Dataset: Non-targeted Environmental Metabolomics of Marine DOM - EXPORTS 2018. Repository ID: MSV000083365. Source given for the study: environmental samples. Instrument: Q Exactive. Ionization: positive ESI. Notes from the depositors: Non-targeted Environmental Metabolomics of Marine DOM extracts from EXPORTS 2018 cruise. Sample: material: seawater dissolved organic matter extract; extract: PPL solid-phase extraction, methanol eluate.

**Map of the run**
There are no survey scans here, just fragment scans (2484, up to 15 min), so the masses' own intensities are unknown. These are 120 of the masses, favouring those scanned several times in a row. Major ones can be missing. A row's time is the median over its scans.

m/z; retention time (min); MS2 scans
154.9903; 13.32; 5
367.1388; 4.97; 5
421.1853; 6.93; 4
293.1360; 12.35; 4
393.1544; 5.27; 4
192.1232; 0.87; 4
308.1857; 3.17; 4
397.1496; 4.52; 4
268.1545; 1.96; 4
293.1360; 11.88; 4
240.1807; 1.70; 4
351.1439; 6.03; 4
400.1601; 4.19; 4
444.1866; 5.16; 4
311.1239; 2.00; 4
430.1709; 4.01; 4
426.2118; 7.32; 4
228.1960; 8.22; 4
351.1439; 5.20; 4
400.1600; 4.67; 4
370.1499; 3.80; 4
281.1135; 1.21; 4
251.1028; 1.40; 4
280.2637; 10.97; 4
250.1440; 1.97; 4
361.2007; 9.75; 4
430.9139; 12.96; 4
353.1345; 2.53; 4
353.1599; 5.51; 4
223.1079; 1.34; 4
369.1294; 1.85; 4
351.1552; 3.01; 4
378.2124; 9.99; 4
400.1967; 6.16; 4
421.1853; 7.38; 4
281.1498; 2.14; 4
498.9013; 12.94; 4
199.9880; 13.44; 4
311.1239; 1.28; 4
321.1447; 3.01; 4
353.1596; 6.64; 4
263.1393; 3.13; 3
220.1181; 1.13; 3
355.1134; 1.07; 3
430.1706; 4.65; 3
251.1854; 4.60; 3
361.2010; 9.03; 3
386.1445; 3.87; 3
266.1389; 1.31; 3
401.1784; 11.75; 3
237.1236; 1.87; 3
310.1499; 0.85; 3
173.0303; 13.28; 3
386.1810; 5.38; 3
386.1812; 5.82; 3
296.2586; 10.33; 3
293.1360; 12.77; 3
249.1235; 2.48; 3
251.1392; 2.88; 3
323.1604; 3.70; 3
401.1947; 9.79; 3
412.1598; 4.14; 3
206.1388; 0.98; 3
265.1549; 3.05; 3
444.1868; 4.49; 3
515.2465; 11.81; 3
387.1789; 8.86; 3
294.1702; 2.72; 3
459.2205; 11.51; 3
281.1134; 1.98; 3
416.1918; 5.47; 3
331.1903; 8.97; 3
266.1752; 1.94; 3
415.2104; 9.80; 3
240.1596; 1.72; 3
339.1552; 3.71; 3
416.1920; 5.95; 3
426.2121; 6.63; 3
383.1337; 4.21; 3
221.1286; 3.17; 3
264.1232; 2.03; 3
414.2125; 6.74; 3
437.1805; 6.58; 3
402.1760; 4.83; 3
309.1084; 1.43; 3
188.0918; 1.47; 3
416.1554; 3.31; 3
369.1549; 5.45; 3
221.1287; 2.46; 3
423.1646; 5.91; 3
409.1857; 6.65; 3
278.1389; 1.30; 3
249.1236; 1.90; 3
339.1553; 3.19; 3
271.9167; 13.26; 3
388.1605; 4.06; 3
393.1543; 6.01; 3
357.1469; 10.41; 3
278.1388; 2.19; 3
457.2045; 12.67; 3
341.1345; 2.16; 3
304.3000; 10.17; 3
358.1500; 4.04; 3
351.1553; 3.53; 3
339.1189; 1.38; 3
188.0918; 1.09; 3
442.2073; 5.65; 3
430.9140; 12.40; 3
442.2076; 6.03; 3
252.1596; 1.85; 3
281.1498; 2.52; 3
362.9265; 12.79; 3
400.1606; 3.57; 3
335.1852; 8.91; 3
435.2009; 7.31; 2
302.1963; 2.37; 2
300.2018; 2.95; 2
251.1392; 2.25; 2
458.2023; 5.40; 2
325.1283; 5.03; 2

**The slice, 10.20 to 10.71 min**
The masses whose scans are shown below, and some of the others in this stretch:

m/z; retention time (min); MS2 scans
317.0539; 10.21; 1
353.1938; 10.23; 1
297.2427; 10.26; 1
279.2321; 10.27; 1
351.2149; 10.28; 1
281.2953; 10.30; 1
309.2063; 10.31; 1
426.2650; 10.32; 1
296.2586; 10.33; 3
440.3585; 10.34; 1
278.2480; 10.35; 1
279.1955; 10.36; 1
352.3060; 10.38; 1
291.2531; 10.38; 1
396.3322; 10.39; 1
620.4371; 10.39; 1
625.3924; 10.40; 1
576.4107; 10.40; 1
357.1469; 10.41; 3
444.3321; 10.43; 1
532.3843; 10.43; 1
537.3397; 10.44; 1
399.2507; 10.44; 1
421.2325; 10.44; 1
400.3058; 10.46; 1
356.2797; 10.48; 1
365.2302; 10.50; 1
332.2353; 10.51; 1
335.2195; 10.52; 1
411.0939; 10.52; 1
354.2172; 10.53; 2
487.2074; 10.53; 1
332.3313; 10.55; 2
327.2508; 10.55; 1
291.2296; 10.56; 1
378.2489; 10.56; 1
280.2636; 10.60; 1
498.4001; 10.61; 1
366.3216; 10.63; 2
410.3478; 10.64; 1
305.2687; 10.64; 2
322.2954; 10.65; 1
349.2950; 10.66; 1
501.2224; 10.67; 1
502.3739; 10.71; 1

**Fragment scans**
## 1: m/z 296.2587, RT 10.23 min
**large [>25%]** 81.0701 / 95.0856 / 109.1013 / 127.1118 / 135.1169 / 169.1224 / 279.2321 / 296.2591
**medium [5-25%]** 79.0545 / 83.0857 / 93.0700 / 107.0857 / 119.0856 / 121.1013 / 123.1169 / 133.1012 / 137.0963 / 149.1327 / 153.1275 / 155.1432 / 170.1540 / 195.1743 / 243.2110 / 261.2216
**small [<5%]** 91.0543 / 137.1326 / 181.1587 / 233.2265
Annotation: Composition C18H34NO2+; not identified further.
Assigned peaks: m/z 79.0545 C6H7+; m/z 81.0701 C6H9+; m/z 83.0857 C6H11+; m/z 91.0543 C7H7+; m/z 93.0700 C7H9+; m/z 95.0856 C7H11+; m/z 107.0857 C8H11+; m/z 109.1013 C8H13+; m/z 119.0856 C9H11+; m/z 121.1013 C9H13+; m/z 123.1169 C9H15+; m/z 127.1118 C8H15O+; m/z 133.1012 C10H13+; m/z 135.1169 C10H15+; m/z 137.0963 C9H13O+; m/z 137.1326 C10H17+; m/z 149.1327 C11H17+; m/z 153.1275 C10H17O+; m/z 155.1432 C10H19O+; m/z 169.1224 C10H17O2+; m/z 170.1540 C10H20NO+; m/z 181.1587 C12H21O+; m/z 195.1743 C13H23O+; m/z 233.2265 C17H29+ loss of CH5NO2; m/z 243.2110 C18H27+ loss of 2 H2O + NH3; m/z 261.2216 C18H29O+ loss of H2O + NH3; m/z 279.2321 C18H31O2+ loss of NH3; m/z 296.2591 precursor

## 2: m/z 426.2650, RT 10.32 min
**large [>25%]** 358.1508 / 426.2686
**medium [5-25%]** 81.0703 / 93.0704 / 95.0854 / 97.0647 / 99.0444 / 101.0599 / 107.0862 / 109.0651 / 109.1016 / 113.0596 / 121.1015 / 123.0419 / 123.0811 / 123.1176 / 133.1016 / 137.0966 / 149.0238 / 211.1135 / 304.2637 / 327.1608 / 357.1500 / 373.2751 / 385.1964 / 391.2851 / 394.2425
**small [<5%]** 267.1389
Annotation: Small ions: 137.0966 C9H13O+, 133.1016 C10H13+, 121.1015 C9H13+, 113.0596 C6H9O2+, 109.1016 C8H13+, 109.0651 C7H9O+, 101.0599 C5H9O2+, 99.0444 C5H7O2+, 97.0647 C6H9O+, 95.0854 C7H11+, 93.0704 C7H9+, 81.0703 C6H9+.

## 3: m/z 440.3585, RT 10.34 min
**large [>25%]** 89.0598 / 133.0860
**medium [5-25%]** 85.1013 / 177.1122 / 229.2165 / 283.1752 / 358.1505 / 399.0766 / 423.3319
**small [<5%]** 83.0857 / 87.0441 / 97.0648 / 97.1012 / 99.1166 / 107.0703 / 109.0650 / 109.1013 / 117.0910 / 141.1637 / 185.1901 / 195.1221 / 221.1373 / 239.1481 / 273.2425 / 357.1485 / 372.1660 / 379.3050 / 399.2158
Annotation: Ion C22H50NO7+, likely [M+NH4]+ of C22H46O7; structure open. Likely class: Organooxygen compounds.
Assigned peaks: m/z 85.1013 C6H13+; m/z 89.0598 C4H9O2+; m/z 133.0860 C6H13O3+; m/z 177.1122 C8H17O4+; m/z 229.2165 C14H29O2+; m/z 283.1752 C12H27O7+; m/z 423.3319 C22H47O7+ loss of NH3
Chance of each structure for C22H46O7 [M+NH4]+: CCCCCCCCCCOCCOCCOCCOCCOCCOCCO (0.45); CC(C)CCCCCCCOCCOCCOCCOCCOCCOCCO (0.06); something else (0.49)

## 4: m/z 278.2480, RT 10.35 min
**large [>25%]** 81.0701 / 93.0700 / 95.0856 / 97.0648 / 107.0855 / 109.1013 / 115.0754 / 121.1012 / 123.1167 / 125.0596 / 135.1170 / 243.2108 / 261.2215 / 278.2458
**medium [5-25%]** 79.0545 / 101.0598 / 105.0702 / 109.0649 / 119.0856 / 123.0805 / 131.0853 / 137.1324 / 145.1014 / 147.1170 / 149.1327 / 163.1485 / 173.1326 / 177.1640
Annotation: Composition C18H32NO+; not identified further.
Assigned peaks: m/z 79.0545 C6H7+; m/z 81.0701 C6H9+; m/z 93.0700 C7H9+; m/z 95.0856 C7H11+; m/z 97.0648 C6H9O+; m/z 105.0702 C8H9+; m/z 107.0855 C8H11+; m/z 109.0649 C7H9O+; m/z 109.1013 C8H13+; m/z 119.0856 C9H11+; m/z 121.1012 C9H13+; m/z 123.0805 C8H11O+; m/z 123.1167 C9H15+; m/z 131.0853 C10H11+; m/z 135.1170 C10H15+; m/z 137.1324 C10H17+; m/z 145.1014 C11H13+; m/z 147.1170 C11H15+; m/z 149.1327 C11H17+; m/z 163.1485 C12H19+; m/z 177.1640 C13H21+; m/z 243.2108 C18H27+ loss of H2O + NH3; m/z 261.2215 C18H29O+ loss of NH3; m/z 278.2458 precursor

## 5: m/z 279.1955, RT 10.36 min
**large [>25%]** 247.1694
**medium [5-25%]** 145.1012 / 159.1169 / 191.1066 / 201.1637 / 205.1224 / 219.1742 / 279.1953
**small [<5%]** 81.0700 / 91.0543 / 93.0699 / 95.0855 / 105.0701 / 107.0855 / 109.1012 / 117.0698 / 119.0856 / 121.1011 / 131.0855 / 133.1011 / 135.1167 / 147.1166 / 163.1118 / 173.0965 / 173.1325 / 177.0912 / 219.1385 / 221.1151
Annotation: Composition C17H27O3+; not identified further.
Assigned peaks: m/z 145.1012 C11H13+; m/z 159.1169 C12H15+; m/z 191.1066 C12H15O2+ loss of C5H12O; m/z 201.1637 C15H21+ loss of C2H6O3; m/z 205.1224 C13H17O2+ loss of C4H10O; m/z 219.1742 C15H23O+ loss of C2H4O2; m/z 247.1694 C16H23O2+ loss of CH4O; m/z 279.1953 precursor

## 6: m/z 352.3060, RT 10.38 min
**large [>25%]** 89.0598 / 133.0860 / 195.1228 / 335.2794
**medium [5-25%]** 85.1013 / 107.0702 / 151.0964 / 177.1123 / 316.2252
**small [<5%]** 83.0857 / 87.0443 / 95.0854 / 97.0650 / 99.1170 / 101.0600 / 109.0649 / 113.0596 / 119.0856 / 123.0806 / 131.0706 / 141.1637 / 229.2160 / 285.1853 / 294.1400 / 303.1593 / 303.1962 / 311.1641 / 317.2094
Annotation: Ion C18H42NO5+, likely [M+NH4]+ of C18H38O5; structure open. Likely class: Organooxygen compounds.
Assigned peaks: m/z 85.1013 C6H13+; m/z 107.0702 C4H11O3+; m/z 151.0964 C6H15O4+; m/z 195.1228 C8H19O5+; m/z 335.2794 C18H39O5+ loss of NH3
Chance of each structure for C18H38O5 [M+NH4]+: 2-[2-[2-(2-decoxyethoxy)ethoxy]ethoxy]ethanol, CCCCCCCCCCOCCOCCOCCOCCO (0.37); 2-[2-[2-[2-(8-methylnonoxy)ethoxy]ethoxy]ethoxy]ethanol, CC(C)CCCCCCCOCCOCCOCCOCCO (0.05); something else (0.58)

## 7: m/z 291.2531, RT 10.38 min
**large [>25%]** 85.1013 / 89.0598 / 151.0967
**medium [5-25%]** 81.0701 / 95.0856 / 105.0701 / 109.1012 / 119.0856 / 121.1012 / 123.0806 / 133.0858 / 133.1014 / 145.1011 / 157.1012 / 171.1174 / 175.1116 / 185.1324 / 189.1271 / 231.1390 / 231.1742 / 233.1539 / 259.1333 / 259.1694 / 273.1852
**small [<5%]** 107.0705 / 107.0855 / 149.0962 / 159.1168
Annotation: Ion C16H35O4+, likely [M+H]+ of C16H34O4; structure open. Likely class: Organooxygen compounds.
Assigned peaks: m/z 81.0701 C6H9+; m/z 85.1013 C6H13+; m/z 95.0856 C7H11+; m/z 105.0701 C8H9+; m/z 107.0705 C4H11O3+; m/z 107.0855 C8H11+; m/z 109.1012 C8H13+; m/z 119.0856 C9H11+; m/z 121.1012 C9H13+; m/z 123.0806 C8H11O+; m/z 133.1014 C10H13+; m/z 151.0967 C6H15O4+
Chance of each structure for C16H34O4 [M+H]+: 2-[2-(2-decoxyethoxy)ethoxy]ethanol, CCCCCCCCCCOCCOCCOCCO (0.38); 2-[2-[2-(3-methylnonoxy)ethoxy]ethoxy]ethanol, CCCCCCC(C)CCOCCOCCOCCO (0.04); 2-[2-[2-(7-methylnonoxy)ethoxy]ethoxy]ethanol, CCC(C)CCCCCCOCCOCCOCCO (0.03); something else (0.55)

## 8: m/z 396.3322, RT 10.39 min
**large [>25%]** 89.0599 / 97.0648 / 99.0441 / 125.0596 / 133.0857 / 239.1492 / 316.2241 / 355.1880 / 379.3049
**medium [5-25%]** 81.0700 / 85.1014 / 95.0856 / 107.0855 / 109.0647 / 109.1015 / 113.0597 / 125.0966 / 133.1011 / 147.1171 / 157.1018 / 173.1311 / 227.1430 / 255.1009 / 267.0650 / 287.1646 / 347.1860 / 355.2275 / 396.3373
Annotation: Tentative composition C20H46NO6+.
Assigned peaks: m/z 81.0700 C6H9+; m/z 85.1014 C6H13+; m/z 89.0599 C4H9O2+; m/z 95.0856 C7H11+; m/z 97.0648 C6H9O+; m/z 99.0441 C5H7O2+; m/z 107.0855 C8H11+; m/z 109.0647 C7H9O+; m/z 109.1015 C8H13+; m/z 113.0597 C6H9O2+; m/z 125.0596 C7H9O2+; m/z 125.0966 C8H13O+; m/z 133.0857 C6H13O3+; m/z 133.1011 C10H13+; m/z 147.1171 C11H15+; m/z 157.1018 C12H13+; m/z 239.1492 C10H23O6+; m/z 379.3049 C20H43O6+ loss of NH3
Chance of each structure for C20H42O6 [M+NH4]+: 2-[2-[2-[2-(2-decoxyethoxy)ethoxy]ethoxy]ethoxy]ethanol, CCCCCCCCCCOCCOCCOCCOCCOCCO (0.38); CC(C)CCCCCCCOCCOCCOCCOCCOCCO (0.06); something else (0.56)

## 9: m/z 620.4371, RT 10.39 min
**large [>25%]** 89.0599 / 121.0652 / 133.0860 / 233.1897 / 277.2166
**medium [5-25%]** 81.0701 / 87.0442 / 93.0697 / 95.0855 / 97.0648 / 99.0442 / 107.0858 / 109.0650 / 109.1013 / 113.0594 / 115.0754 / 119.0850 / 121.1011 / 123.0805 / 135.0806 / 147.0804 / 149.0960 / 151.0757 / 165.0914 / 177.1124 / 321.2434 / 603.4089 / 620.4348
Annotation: [M+NH4]+ of C32H58O10; a weak lead is CCCCCCCCc1ccc(OCCOCCOCCOCCOCCOCCOCCOCCOCCO)cc1 or something close to it.
Assigned peaks: m/z 81.0701 C6H9+; m/z 87.0442 C4H7O2+; m/z 89.0599 C4H9O2+; m/z 93.0697 C7H9+; m/z 95.0855 C7H11+; m/z 97.0648 C6H9O+; m/z 99.0442 C5H7O2+; m/z 107.0858 C8H11+; m/z 109.0650 C7H9O+; m/z 109.1013 C8H13+; m/z 113.0594 C6H9O2+; m/z 115.0754 C6H11O2+; m/z 119.0850 C9H11+; m/z 121.0652 C8H9O+; m/z 121.1011 C9H13+; m/z 123.0805 C8H11O+; m/z 133.0860 C6H13O3+; m/z 135.0806 C9H11O+; m/z 147.0804 C10H11O+; m/z 149.0960 C10H13O+; m/z 151.0757 C9H11O2+; m/z 165.0914 C10H13O2+; m/z 177.1124 C8H17O4+; m/z 233.1897 C16H25O+; m/z 277.2166 C18H29O2+; m/z 321.2434 C20H33O3+; m/z 603.4089 C32H59O10+ loss of NH3; m/z 620.4348 precursor
Chance of each structure for C32H58O10 [M+NH4]+: CCCCCCCCc1ccc(OCCOCCOCCOCCOCCOCCOCCOCCOCCO)cc1 (0.18); Igepal CA, CC(C)(C)CC(C)(C)c1ccc(OCCOCCOCCOCCOCCOCCOCCOCCOCCO)cc1 (0.17); something else (0.65)

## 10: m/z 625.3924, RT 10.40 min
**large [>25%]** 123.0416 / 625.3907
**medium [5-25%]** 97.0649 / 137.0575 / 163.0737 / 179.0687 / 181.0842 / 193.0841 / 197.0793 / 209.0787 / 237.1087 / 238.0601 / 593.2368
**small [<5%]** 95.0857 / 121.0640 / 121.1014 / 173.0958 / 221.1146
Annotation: Appears at about the same time as scan 9, and the two masses fit one molecule, C32H58O10, as [M+NH4]+ there and [M+Na]+ here. That would make the ion C32H58NaO10+.
Assigned peaks: m/z 95.0857 C7H11+; m/z 97.0649 C6H9O+; m/z 121.0640 C8H9O+; m/z 121.1014 C9H13+; m/z 123.0416 C5H8NaO2+; m/z 137.0575 C6H10NaO2+; m/z 163.0737 C8H12NaO2+; m/z 173.0958 C12H13O+; m/z 179.0687 C8H12NaO3+; m/z 181.0842 C8H14NaO3+; m/z 193.0841 C9H14NaO3+; m/z 197.0793 C8H14NaO4+; m/z 209.0787 C9H14NaO4+; m/z 221.1146 C11H18NaO3+; m/z 625.3907 precursor

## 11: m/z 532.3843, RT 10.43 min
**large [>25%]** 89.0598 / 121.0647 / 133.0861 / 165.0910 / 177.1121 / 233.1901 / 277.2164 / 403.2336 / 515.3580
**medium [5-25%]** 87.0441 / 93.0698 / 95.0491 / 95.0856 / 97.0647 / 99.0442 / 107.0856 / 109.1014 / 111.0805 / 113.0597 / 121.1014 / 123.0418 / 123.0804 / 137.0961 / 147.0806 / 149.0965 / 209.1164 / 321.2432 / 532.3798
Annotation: [M+NH4]+ of C28H50O8; best candidate, uncertain: CC(C)(C)CC(C)(C)c1ccc(OCCOCCOCCOCCOCCOCCOCCO)cc1. This scan alone may not settle the call.
Assigned peaks: m/z 87.0441 C4H7O2+; m/z 93.0698 C7H9+; m/z 95.0491 C6H7O+; m/z 95.0856 C7H11+; m/z 97.0647 C6H9O+; m/z 99.0442 C5H7O2+; m/z 107.0856 C8H11+; m/z 109.1014 C8H13+; m/z 111.0805 C7H11O+; m/z 113.0597 C6H9O2+; m/z 121.0647 C8H9O+; m/z 121.1014 C9H13+; m/z 123.0804 C8H11O+; m/z 137.0961 C9H13O+; m/z 147.0806 C10H11O+; m/z 149.0965 C10H13O+; m/z 165.0910 C10H13O2+; m/z 209.1164 C12H17O3+; m/z 233.1901 C16H25O+; m/z 277.2164 C18H29O2+; m/z 403.2336 C20H35O8+; m/z 515.3580 C28H51O8+ loss of NH3; m/z 532.3798 precursor
Chance of each structure for C28H50O8 [M+NH4]+: CC(C)(C)CC(C)(C)c1ccc(OCCOCCOCCOCCOCCOCCOCCO)cc1 (0.61); something else (0.39)

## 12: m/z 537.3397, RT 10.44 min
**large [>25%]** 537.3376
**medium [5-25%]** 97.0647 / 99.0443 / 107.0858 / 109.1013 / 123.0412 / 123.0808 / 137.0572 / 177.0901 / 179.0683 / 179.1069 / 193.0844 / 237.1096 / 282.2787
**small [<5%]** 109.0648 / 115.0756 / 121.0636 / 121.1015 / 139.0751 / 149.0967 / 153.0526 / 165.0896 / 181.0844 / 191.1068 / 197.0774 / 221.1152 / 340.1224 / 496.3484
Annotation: Appears at about the same time as scan 11, and the two masses fit one molecule, C28H50O8, as [M+NH4]+ there and [M+Na]+ here. [M+Na]+ of C28H50O8; best candidate, uncertain: CC(C)(C)CC(C)(C)c1ccc(OCCOCCOCCOCCOCCOCCOCCO)cc1. This ion alone may not settle the call.
Assigned peaks: m/z 97.0647 C6H9O+; m/z 99.0443 C5H7O2+; m/z 107.0858 C8H11+; m/z 109.0648 C7H9O+; m/z 109.1013 C8H13+; m/z 115.0756 C6H11O2+; m/z 121.1015 C9H13+; m/z 123.0412 C5H8NaO2+; m/z 123.0808 C8H11O+; m/z 137.0572 C6H10NaO2+; m/z 139.0751 C8H11O2+; m/z 149.0967 C10H13O+; m/z 153.0526 C6H10NaO3+; m/z 165.0896 C8H14NaO2+; m/z 179.0683 C8H12NaO3+; m/z 179.1069 C11H15O2+; m/z 181.0844 C8H14NaO3+; m/z 191.1068 C12H15O2+; m/z 193.0844 C9H14NaO3+; m/z 221.1152 C11H18NaO3+; m/z 237.1096 C11H18NaO4+; m/z 537.3376 precursor

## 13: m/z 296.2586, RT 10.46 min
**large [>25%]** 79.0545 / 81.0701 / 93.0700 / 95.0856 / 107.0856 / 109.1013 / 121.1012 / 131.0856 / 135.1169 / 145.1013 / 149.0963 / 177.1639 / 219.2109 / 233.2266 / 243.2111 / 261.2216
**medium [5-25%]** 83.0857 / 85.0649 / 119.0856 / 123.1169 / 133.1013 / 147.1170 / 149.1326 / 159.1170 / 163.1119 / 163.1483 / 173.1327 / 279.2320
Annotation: Composition C18H34NO2+; not identified further.
Assigned peaks: m/z 79.0545 C6H7+; m/z 81.0701 C6H9+; m/z 83.0857 C6H11+; m/z 85.0649 C5H9O+; m/z 93.0700 C7H9+; m/z 95.0856 C7H11+; m/z 107.0856 C8H11+; m/z 109.1013 C8H13+; m/z 119.0856 C9H11+; m/z 121.1012 C9H13+; m/z 123.1169 C9H15+; m/z 131.0856 C10H11+; m/z 133.1013 C10H13+; m/z 135.1169 C10H15+; m/z 145.1013 C11H13+; m/z 147.1170 C11H15+; m/z 149.0963 C10H13O+; m/z 149.1326 C11H17+; m/z 159.1170 C12H15+; m/z 163.1483 C12H19+; m/z 177.1639 C13H21+; m/z 219.2109 C16H27+ loss of C2H7NO2; m/z 233.2266 C17H29+ loss of CH5NO2; m/z 243.2111 C18H27+ loss of 2 H2O + NH3; m/z 261.2216 C18H29O+ loss of H2O + NH3; m/z 279.2320 C18H31O2+ loss of NH3

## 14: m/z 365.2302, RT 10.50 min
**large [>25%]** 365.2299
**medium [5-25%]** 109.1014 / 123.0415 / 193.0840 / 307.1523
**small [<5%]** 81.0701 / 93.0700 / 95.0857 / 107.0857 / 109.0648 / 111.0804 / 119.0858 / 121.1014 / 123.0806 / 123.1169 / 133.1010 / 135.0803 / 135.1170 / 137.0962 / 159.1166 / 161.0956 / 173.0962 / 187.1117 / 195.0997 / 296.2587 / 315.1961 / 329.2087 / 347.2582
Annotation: Tentative composition C19H34NaO5+. This ion alone may not settle the call.
Assigned peaks: m/z 81.0701 C6H9+; m/z 93.0700 C7H9+; m/z 95.0857 C7H11+; m/z 107.0857 C8H11+; m/z 109.0648 C7H9O+; m/z 109.1014 C8H13+; m/z 111.0804 C7H11O+; m/z 119.0858 C9H11+; m/z 121.1014 C9H13+; m/z 123.0415 C5H8NaO2+; m/z 123.0806 C8H11O+; m/z 123.1169 C9H15+; m/z 133.1010 C10H13+; m/z 135.0803 C9H11O+; m/z 135.1170 C10H15+; m/z 137.0962 C9H13O+; m/z 159.1166 C12H15+; m/z 161.0956 C11H13O+; m/z 173.0962 C12H13O+; m/z 187.1117 C13H15O+; m/z 193.0840 C9H14NaO3+; m/z 195.0997 C9H16NaO3+; m/z 307.1523 C15H24NaO5+ loss of C4H10; m/z 365.2299 precursor

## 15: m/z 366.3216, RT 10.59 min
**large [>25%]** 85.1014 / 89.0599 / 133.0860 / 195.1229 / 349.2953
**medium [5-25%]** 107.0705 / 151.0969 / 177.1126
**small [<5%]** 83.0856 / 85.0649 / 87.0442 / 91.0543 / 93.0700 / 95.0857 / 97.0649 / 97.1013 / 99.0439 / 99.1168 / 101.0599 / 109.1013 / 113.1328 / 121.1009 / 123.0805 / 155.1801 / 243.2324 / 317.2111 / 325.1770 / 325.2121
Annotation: Ion C19H44NO5+, likely [M+NH4]+ of C19H40O5; structure open. Likely class: Organooxygen compounds.
Assigned peaks: m/z 85.1014 C6H13+; m/z 97.1013 C7H13+; m/z 107.0705 C4H11O3+; m/z 151.0969 C6H15O4+; m/z 195.1229 C8H19O5+; m/z 349.2953 C19H41O5+ loss of NH3
Chance of each structure for C19H40O5 [M+NH4]+: 2-[2-[2-(2-undecoxyethoxy)ethoxy]ethoxy]ethanol, CCCCCCCCCCCOCCOCCOCCOCCO (0.49); something else (0.51)

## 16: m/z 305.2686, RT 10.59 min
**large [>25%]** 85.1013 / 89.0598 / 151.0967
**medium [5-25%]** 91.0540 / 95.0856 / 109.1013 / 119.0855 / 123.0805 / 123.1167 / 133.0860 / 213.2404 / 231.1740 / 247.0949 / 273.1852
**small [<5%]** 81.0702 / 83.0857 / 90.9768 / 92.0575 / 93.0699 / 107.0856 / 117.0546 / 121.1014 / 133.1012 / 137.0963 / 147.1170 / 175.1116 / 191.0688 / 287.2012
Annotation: [M+H]+ of C17H36O4; a weak lead is 2-[2-(2-undecoxyethoxy)ethoxy]ethanol, CCCCCCCCCCCOCCOCCOCCO or something close to it. Likely class: Organooxygen compounds.
Assigned peaks: m/z 81.0702 C6H9+; m/z 83.0857 C6H11+; m/z 85.1013 C6H13+; m/z 91.0540 C7H7+; m/z 95.0856 C7H11+; m/z 109.1013 C8H13+; m/z 117.0546 C5H9O3+; m/z 119.0855 C9H11+; m/z 121.1014 C9H13+; m/z 123.0805 C8H11O+; m/z 123.1167 C9H15+; m/z 133.1012 C10H13+; m/z 137.0963 C9H13O+; m/z 147.1170 C11H15+; m/z 151.0967 C6H15O4+

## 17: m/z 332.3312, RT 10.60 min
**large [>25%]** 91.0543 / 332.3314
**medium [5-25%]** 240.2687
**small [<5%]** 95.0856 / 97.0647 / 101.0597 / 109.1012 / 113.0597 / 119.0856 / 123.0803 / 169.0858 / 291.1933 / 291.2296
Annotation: Benzyl-dimethyl-tetradecylammonium, CCCCCCCCCCCCCC[N+](C)(C)Cc1ccccc1 or a close isomer (C23H42N, [M]+). Likely class: Benzene and substituted derivatives.
Assigned peaks: m/z 91.0543 C7H7+; m/z 240.2687 C16H34N+ loss of C7H8; m/z 332.3314 precursor

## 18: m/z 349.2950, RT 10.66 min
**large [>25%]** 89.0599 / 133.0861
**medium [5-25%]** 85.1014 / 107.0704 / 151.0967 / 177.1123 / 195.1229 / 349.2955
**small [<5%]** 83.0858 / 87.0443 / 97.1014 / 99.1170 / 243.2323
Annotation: Comes out with scan 15, and the two masses fit one molecule, C19H40O5, as [M+NH4]+ there and [M+H]+ here. That would make the ion C19H41O5+.
Assigned peaks: m/z 85.1014 C6H13+; m/z 107.0704 C4H11O3+; m/z 151.0967 C6H15O4+; m/z 195.1229 C8H19O5+; m/z 349.2955 precursor

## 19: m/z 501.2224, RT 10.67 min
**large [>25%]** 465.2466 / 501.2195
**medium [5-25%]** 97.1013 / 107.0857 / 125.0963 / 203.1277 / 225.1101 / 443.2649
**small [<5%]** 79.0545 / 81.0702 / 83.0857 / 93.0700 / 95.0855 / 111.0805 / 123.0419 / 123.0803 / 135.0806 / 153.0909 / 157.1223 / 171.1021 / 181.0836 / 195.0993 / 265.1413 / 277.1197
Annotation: Ion C23H39ClNaO8+, likely [M+Na]+ of C23H39ClO8; structure open. Likely class: Carboxylic acids and derivatives.
Assigned peaks: m/z 97.1013 C7H13+; m/z 107.0857 C8H11+; m/z 125.0963 C8H13O+; m/z 135.0806 C9H11O+; m/z 153.0909 C9H13O2+; m/z 203.1277 C10H19O4+; m/z 225.1101 C10H18NaO4+; m/z 443.2649 C23H39O8+ loss of ClNa; m/z 465.2466 C23H38NaO8+ loss of HCl; m/z 501.2195 precursor
Chance of each structure for C23H39ClO8 [M+Na]+: COC(=O)CCCCCCCC(=O)OCC(CCl)OC(=O)CCCCCCCC(=O)OC (in silico) (0.13); COC(=O)CCCCCCCC(=O)OCC(Cl)COC(=O)CCCCCCCC(=O)OC (in silico) (0.04); something else (0.83)

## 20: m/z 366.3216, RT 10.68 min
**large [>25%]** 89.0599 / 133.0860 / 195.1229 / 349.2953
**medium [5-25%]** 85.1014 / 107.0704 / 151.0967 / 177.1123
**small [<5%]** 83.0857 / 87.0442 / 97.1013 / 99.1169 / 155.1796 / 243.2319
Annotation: Ion C19H44NO5+, likely [M+NH4]+ of C19H40O5; structure open. Likely class: Organooxygen compounds.
Assigned peaks: m/z 85.1014 C6H13+; m/z 107.0704 C4H11O3+; m/z 151.0967 C6H15O4+; m/z 195.1229 C8H19O5+; m/z 349.2953 C19H41O5+ loss of NH3
Chance of each structure for C19H40O5 [M+NH4]+: 2-[2-[2-(2-undecoxyethoxy)ethoxy]ethoxy]ethanol, CCCCCCCCCCCOCCOCCOCCOCCO (0.49); something else (0.51)

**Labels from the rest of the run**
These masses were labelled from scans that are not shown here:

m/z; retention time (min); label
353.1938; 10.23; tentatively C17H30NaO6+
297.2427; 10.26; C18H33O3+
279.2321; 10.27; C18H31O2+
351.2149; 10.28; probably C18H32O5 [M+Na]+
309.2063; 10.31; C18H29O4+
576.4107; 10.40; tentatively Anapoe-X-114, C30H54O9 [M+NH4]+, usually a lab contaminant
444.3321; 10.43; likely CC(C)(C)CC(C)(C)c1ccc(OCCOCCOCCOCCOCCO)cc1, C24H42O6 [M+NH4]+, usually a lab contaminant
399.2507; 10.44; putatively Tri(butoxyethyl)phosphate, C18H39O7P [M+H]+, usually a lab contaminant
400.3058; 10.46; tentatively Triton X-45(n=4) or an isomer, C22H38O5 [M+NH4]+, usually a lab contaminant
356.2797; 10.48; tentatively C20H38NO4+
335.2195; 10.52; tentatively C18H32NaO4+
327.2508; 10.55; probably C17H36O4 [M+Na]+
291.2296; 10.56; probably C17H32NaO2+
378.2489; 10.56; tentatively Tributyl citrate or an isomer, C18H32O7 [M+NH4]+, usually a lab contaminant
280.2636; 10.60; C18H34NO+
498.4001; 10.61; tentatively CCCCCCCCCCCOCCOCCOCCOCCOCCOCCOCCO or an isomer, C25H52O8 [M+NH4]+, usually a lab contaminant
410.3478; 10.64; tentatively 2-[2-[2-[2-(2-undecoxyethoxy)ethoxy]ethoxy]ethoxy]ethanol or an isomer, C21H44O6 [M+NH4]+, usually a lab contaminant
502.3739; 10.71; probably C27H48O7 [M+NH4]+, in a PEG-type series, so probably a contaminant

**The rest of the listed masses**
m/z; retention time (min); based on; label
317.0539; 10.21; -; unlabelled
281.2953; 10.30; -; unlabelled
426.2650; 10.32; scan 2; unlabelled
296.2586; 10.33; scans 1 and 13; C18H34NO2+
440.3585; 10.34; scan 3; probably C22H46O7 [M+NH4]+
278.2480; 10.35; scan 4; C18H32NO+
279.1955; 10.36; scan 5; C17H27O3+
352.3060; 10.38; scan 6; probably C18H38O5 [M+NH4]+
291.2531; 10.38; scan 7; probably C16H34O4 [M+H]+
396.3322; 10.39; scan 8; tentatively C20H46NO6+
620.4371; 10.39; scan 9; tentatively CCCCCCCCc1ccc(OCCOCCOCCOCCOCCOCCOCCOCCOCCO)cc1 or an isomer, C32H58O10 [M+NH4]+, usually a lab contaminant
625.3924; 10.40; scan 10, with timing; probably [M+Na]+ of the molecule that gives 620.4371 (C32H58O10), usually a lab contaminant
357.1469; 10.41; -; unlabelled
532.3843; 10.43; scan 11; tentatively CC(C)(C)CC(C)(C)c1ccc(OCCOCCOCCOCCOCCOCCOCCO)cc1, C28H50O8 [M+NH4]+, usually a lab contaminant
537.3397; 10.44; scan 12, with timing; probably [M+Na]+ of the molecule that gives 532.3843 (C28H50O8), usually a lab contaminant
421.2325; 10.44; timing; probably [M+Na]+ of the molecule that gives 399.2507 (putatively Tri(butoxyethyl)phosphate), usually a lab contaminant
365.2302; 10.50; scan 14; tentatively C19H34NaO5+
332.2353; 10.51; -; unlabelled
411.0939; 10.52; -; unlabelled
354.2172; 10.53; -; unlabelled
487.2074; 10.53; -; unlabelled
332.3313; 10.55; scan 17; Benzyl-dimethyl-tetradecylammonium or an isomer, C23H42N [M]+, usually a lab contaminant
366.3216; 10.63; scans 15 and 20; probably C19H40O5 [M+NH4]+, in a PEG-type series, so probably a contaminant
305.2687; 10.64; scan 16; tentatively 2-[2-(2-undecoxyethoxy)ethoxy]ethanol or an isomer, C17H36O4 [M+H]+, usually a lab contaminant
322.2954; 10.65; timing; probably [M+NH4]+ of the molecule that gives 305.2687 (tentatively 2-[2-(2-undecoxyethoxy)ethoxy]ethanol or an isomer), usually a lab contaminant
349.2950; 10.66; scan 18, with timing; probably [M+H]+ of the molecule that gives 366.3216 (C19H40O5), in a PEG-type series, so probably a contaminant
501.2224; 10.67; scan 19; probably C23H39ClO8 [M+Na]+

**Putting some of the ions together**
- At 10.39 min, 2 masses probably come from one molecule, tentatively CCCCCCCCc1ccc(OCCOCCOCCOCCOCCOCCOCCOCCOCCO)cc1 or an isomer (C32H58O10), usually a lab contaminant: 620.4371 [M+NH4]+ and 625.3924 [M+Na]+.
- At 10.43 min, 2 masses probably come from one molecule, tentatively CC(C)(C)CC(C)(C)c1ccc(OCCOCCOCCOCCOCCOCCOCCO)cc1 (C28H50O8), usually a lab contaminant: 532.3843 [M+NH4]+ and 537.3397 [M+Na]+.
- At 10.44 min, 2 masses probably come from one molecule, putatively Tri(butoxyethyl)phosphate (C18H39O7P), usually a lab contaminant: 399.2507 [M+H]+ and 421.2325 [M+Na]+.
- At 10.63 min, 2 masses probably come from one molecule, C19H40O5, in a PEG-type series, so probably a contaminant: 366.3216 [M+NH4]+ and 349.2950 [M+H]+.
- At 10.64 min, 2 masses probably come from one molecule, tentatively 2-[2-(2-undecoxyethoxy)ethoxy]ethanol or an isomer (C17H36O4), usually a lab contaminant: 305.2687 [M+H]+ and 322.2954 [M+NH4]+.